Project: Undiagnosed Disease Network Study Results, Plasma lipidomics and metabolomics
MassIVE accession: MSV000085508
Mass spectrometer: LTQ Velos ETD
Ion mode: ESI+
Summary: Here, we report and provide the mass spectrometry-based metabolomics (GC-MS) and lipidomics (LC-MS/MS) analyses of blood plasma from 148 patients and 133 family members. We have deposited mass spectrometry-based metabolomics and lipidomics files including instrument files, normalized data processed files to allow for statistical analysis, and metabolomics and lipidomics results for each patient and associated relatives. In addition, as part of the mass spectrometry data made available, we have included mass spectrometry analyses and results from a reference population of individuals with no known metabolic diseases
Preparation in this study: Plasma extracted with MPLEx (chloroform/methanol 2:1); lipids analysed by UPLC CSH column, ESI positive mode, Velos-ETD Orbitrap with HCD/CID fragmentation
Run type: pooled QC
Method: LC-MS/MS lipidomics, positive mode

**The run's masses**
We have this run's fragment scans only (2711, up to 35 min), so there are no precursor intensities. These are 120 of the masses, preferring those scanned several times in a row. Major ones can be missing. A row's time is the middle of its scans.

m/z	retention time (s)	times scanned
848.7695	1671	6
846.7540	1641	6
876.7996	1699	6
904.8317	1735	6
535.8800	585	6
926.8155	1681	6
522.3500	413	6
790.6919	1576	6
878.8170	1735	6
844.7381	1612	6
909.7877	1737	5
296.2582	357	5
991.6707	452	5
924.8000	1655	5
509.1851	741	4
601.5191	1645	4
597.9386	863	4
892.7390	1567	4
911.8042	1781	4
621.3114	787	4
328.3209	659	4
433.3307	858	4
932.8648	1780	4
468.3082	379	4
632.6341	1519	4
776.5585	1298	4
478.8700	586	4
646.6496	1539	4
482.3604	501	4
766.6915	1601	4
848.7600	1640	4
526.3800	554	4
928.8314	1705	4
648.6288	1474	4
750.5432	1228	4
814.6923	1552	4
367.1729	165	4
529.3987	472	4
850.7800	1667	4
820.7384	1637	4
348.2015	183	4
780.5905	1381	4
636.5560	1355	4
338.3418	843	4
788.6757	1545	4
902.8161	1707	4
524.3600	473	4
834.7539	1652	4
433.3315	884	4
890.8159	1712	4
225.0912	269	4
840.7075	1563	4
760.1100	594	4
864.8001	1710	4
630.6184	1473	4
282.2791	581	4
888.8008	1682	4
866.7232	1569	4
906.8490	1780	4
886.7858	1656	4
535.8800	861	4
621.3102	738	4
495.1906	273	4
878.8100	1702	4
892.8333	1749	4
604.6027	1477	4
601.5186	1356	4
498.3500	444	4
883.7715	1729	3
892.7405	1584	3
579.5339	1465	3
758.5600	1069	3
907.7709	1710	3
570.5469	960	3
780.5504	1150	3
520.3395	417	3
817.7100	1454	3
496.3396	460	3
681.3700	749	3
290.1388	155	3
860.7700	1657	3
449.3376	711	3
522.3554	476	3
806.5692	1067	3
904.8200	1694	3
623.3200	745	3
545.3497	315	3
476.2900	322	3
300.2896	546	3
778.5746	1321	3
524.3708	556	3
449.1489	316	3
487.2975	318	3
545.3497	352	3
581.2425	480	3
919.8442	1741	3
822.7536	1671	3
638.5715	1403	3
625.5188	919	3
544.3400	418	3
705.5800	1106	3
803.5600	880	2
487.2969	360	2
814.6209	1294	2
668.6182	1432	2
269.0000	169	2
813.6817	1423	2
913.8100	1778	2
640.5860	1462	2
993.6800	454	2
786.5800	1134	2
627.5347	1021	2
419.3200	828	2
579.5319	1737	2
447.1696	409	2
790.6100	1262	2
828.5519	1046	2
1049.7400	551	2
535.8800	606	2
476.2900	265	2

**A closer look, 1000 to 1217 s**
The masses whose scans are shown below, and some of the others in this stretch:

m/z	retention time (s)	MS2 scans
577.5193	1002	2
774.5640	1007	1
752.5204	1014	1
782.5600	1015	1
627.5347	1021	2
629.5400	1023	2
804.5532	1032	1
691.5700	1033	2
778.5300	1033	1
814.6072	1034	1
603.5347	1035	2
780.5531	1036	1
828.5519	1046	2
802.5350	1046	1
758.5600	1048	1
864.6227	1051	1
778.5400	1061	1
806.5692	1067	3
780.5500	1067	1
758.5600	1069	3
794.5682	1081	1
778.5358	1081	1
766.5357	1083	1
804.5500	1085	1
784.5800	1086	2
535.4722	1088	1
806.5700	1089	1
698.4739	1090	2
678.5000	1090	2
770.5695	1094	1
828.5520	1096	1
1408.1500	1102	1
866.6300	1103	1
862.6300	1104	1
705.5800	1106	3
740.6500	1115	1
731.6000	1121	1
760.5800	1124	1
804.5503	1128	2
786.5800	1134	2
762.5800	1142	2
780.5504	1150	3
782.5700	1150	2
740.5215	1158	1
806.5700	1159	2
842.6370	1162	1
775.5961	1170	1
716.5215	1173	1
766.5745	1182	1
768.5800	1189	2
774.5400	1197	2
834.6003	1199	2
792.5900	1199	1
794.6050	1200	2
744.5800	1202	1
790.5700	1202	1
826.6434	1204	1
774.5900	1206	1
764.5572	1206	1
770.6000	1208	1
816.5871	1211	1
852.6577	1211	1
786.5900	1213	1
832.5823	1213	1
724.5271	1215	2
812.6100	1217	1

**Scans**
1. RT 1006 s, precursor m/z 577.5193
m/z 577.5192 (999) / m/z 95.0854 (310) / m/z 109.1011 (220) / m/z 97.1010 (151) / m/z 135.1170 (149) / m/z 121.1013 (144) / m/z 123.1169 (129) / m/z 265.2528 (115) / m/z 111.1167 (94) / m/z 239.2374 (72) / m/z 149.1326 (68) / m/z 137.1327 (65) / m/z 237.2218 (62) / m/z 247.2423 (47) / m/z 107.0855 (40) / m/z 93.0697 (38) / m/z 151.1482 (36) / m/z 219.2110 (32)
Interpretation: Assigned ions: 109.1011 C8H13+, 97.1010 C7H13+, 95.0854 C7H11+. Ion formula C37H69O4+; adduct and structure open. Likely class: Glycerolipids.

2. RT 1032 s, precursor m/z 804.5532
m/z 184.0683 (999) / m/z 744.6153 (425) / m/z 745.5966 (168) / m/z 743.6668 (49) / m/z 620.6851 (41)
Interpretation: Tentative composition C46H79NO8P+. Much of the strong signal is not assigned to this ion.

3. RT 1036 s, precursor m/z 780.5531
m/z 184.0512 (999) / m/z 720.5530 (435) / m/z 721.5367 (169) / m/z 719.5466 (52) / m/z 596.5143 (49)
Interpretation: Tentative composition C44H79NO8P+.

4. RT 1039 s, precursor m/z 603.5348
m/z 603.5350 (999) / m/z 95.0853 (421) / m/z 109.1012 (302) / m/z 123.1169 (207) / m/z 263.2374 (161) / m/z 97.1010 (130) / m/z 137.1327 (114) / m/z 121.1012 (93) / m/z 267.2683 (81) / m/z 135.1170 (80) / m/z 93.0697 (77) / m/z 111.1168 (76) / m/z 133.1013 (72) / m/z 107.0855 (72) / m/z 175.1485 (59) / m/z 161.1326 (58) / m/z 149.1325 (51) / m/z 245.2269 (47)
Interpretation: Fragment formulas: 123.1169 C9H15+, 109.1012 C8H13+, 95.0853 C7H11+. Likely formula C39H72O5 ([M+H-H2O]+, ion C39H71O4+). Likely class: Glycerolipids.

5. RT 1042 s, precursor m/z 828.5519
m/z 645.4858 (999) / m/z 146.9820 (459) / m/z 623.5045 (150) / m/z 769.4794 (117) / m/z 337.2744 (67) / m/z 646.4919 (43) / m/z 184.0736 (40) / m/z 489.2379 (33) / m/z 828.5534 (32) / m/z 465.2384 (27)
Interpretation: Peaks explained: 769.4794 C43H71NaO8P+, 623.5045 C41H67O4+, 337.2744 C21H37O3+, 146.9820 C2H5NaO4P+. Likely formula C46H80NO8P ([M+Na]+, ion C46H80NNaO8P+). Likely class: Glycerophospholipids.

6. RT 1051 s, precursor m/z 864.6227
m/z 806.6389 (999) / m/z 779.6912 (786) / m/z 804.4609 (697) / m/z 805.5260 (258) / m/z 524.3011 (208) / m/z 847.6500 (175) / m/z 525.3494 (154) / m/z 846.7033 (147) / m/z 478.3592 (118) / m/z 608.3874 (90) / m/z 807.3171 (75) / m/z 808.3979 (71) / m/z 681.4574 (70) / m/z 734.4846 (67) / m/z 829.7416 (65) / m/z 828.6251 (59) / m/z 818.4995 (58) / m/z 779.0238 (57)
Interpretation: Tentative composition C46H90NO11S+. This scan alone may not settle the call.

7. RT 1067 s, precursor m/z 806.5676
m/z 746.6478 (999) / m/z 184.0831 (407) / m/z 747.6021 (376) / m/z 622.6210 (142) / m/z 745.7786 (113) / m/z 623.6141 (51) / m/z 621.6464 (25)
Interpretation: Tentative composition C46H81NO8P+. This scan alone may not settle the call. Much of the strong signal is not assigned to this ion.

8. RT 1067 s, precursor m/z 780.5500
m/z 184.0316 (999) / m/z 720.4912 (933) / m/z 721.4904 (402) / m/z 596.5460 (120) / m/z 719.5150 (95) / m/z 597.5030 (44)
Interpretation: Ion formula C44H79NO8P+; adduct and structure open. This scan alone may not settle the call.

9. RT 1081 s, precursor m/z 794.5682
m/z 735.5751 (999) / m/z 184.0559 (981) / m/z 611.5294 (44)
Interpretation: Tentative composition C45H81NO8P+. This scan alone may not settle the call.

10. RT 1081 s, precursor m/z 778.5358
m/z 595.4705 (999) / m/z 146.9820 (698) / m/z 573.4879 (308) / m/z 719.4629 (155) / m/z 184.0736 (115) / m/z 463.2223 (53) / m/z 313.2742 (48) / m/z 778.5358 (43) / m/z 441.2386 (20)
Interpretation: Mass differences fit C3H9N to 719.4629. Tentative composition C42H78NNaO8P+. Likely class: Glycerophospholipids.

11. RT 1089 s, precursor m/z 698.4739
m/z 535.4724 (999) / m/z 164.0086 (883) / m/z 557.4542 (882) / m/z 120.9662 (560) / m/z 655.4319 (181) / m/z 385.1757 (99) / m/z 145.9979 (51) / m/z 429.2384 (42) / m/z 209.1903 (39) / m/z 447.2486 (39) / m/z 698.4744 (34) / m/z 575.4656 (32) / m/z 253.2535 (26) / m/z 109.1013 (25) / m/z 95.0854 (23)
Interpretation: Likely formula C36H70NO8P ([M+Na]+, ion C36H70NNaO8P+). Likely class: Glycerophospholipids.

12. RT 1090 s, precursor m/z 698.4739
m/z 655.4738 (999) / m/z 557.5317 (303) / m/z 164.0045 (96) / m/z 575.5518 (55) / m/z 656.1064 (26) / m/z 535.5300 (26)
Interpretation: Ion formula C36H70NNaO8P+; adduct and structure open. This scan alone may not settle the call.

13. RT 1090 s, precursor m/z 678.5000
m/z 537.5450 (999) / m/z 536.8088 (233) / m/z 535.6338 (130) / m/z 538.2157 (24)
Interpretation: Likely inorganic or metal-containing ion. This scan alone may not settle the call.

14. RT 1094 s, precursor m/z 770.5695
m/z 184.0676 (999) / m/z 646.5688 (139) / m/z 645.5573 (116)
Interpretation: Ion formula C43H81NO8P+; adduct and structure open. Much of the strong signal is not assigned to this ion.

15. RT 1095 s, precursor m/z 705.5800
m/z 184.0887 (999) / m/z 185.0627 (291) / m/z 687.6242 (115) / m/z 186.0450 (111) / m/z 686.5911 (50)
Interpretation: Tentative composition C40H82O7P+. This scan alone may not settle the call.

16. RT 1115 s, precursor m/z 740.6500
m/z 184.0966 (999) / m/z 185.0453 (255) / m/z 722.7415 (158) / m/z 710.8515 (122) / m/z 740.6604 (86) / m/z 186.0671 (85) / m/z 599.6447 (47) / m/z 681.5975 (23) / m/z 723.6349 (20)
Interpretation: Candidate ion formulas, none certain: C43H86N3O6+, score 0.38.

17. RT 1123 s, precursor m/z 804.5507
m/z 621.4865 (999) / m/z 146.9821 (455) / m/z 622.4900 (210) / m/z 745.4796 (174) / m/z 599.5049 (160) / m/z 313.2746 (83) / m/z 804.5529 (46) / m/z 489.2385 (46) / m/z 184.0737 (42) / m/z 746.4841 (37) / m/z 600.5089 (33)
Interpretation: Likely formula C44H80NO8P ([M+Na]+, ion C44H80NNaO8P+). Likely class: Glycerophospholipids.

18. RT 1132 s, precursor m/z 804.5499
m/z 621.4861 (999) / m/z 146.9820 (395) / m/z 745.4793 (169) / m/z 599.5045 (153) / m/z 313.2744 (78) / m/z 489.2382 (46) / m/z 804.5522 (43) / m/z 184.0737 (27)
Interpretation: Fragment formulas: 745.4793 C41H71NaO8P+, 146.9820 C2H5NaO4P+. Likely formula C44H80NO8P ([M+Na]+, ion C44H80NNaO8P+). Likely class: Glycerophospholipids.

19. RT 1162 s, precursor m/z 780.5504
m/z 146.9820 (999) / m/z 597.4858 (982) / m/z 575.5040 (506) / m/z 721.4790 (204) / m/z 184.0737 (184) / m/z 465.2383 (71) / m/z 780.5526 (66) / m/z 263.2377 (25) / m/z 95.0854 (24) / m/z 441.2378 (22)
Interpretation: Mass differences fit C3H9N to 721.4790. Likely formula C42H80NO8P ([M+Na]+, ion C42H80NNaO8P+). Likely class: Glycerophospholipids.

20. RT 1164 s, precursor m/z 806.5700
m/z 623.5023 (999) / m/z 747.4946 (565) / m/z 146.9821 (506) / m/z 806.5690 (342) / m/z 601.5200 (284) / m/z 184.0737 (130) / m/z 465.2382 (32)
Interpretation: Assigned ions: 747.4946 C41H73NaO8P+, 601.5200 C39H69O4+, 146.9821 C2H5NaO4P+. Likely the lipid PC 36:3 (C44H82NO8P, [M+Na]+).

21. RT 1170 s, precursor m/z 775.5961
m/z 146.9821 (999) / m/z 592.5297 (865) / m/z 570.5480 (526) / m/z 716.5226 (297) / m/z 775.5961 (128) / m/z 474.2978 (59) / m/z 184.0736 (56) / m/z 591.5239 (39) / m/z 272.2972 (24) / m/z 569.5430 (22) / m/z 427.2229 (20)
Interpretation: Mass differences fit C3H9N to 716.5226. Tentative composition C42H84N2O8P+. This scan alone may not settle the call.

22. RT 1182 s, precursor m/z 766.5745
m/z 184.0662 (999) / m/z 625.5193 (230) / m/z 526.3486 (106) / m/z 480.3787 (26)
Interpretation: Tentative composition C44H81NO7P+. This scan alone may not settle the call.

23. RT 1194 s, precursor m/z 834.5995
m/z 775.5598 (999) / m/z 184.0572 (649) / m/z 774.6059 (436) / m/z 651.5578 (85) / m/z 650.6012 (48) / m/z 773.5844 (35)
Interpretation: Tentative composition C48H85NO8P+. This scan alone may not settle the call.

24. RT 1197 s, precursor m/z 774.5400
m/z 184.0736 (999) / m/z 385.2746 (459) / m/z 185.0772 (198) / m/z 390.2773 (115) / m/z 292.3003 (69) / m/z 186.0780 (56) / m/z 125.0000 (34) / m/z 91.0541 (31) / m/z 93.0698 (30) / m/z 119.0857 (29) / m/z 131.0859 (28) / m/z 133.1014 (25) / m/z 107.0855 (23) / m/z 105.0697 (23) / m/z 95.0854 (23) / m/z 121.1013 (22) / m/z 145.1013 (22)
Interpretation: Fragments: 390.2773 C20H41NO4P+, 385.2746 C25H37O3+, 292.3003 C20H38N+, 184.0736 C5H15NO4P+. Ion formula C45H77NO7P+; adduct and structure open. Likely class: Glycerophospholipids.

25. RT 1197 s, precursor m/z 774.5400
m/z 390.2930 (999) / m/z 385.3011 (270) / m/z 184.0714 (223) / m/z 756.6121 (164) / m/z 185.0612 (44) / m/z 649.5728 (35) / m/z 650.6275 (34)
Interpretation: Tentative composition C45H77NO7P+. This scan alone may not settle the call.

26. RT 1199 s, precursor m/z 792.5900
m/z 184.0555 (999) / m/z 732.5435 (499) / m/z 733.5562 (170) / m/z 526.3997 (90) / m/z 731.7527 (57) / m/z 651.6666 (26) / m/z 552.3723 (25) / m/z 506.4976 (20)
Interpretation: Tentative composition C46H83NO7P+. Much of the strong signal is not assigned to this ion.

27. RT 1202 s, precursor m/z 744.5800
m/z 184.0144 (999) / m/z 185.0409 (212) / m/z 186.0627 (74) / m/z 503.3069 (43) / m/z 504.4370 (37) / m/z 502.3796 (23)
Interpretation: Tentative composition C42H81NO7P+. The selected precursor is its M+2 isotope peak.

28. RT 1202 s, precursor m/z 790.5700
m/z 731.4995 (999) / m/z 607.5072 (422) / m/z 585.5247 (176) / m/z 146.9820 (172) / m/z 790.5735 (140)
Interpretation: Mass differences fit C3H9N to 731.4995. Likely formula C44H82NO7P ([M+Na]+, ion C44H82NNaO7P+). Likely class: Glycerophospholipids.

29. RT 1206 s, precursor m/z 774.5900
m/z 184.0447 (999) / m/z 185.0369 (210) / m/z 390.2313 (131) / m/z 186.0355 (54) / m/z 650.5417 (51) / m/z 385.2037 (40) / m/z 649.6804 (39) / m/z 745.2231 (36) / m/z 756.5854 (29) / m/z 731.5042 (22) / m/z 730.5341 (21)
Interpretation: Tentative composition C46H80NO8+.

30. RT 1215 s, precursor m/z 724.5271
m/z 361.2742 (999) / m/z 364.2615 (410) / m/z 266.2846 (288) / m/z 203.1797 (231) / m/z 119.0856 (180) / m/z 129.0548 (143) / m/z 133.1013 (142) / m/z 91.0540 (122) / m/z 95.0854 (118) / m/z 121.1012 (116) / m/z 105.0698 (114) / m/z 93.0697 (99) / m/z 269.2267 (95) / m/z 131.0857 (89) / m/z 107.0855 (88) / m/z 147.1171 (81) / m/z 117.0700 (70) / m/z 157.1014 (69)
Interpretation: Ion formula C41H75NO7P+; adduct and structure open. Likely class: Glycerophospholipids.

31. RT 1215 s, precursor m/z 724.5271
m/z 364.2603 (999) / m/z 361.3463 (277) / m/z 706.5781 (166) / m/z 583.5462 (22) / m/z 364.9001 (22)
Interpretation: Tentative composition C41H75NO7P+. Likely class: Glycerophospholipids.

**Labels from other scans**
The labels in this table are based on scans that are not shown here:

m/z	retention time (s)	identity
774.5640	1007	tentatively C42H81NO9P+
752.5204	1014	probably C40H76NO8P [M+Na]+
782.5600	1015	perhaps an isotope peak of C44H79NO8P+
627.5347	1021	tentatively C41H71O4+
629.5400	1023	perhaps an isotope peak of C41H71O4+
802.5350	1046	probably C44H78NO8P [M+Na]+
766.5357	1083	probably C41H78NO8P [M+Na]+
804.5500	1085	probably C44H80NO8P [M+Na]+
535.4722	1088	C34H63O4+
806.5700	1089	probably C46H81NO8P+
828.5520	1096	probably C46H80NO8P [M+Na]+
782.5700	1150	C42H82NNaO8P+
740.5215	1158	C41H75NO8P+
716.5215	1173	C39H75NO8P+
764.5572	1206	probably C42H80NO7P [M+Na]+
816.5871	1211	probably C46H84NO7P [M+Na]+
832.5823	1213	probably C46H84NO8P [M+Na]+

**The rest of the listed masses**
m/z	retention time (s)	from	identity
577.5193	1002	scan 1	C37H69O4+
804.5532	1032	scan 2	tentatively C46H79NO8P+ (the spectrum may be mixed)
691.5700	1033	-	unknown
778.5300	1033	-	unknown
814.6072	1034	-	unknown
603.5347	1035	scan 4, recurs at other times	probably C39H72O5 [M+H-H2O]+ (perhaps background, or a peak's tail)
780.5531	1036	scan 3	tentatively C44H79NO8P+
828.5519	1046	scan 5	probably C46H80NO8P [M+Na]+
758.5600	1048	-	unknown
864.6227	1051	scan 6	tentatively C46H90NO11S+
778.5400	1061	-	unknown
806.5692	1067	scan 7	tentatively C46H81NO8P+ (the spectrum may be mixed)
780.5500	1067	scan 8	probably C44H79NO8P+
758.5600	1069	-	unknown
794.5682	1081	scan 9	tentatively C45H81NO8P+
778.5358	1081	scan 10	tentatively C42H78NNaO8P+
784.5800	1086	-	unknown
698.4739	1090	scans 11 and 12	probably C36H70NO8P [M+Na]+
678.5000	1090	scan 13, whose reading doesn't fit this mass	unknown
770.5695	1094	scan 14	probably C43H81NO8P+ (the spectrum may be mixed)
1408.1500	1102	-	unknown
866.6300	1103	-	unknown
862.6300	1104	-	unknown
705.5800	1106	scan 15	tentatively C40H82O7P+
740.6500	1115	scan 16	unknown
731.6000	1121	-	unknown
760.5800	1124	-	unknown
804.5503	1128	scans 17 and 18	probably C44H80NO8P [M+Na]+
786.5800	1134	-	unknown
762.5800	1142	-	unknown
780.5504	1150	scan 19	probably C42H80NO8P [M+Na]+
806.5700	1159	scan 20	likely PC 36:3, C44H82NO8P [M+Na]+
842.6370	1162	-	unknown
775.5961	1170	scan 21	tentatively C42H84N2O8P+
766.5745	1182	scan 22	tentatively C44H81NO7P+
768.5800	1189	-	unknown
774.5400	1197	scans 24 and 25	C45H77NO7P+
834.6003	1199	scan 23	tentatively C48H85NO8P+
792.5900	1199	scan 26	tentatively C46H83NO7P+ (the spectrum may be mixed)
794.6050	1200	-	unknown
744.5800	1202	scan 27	perhaps an isotope peak of C42H81NO7P+
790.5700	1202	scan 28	probably C44H82NO7P [M+Na]+
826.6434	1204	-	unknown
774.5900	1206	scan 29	tentatively C46H80NO8+
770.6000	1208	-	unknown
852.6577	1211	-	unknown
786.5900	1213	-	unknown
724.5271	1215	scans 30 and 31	C41H75NO7P+
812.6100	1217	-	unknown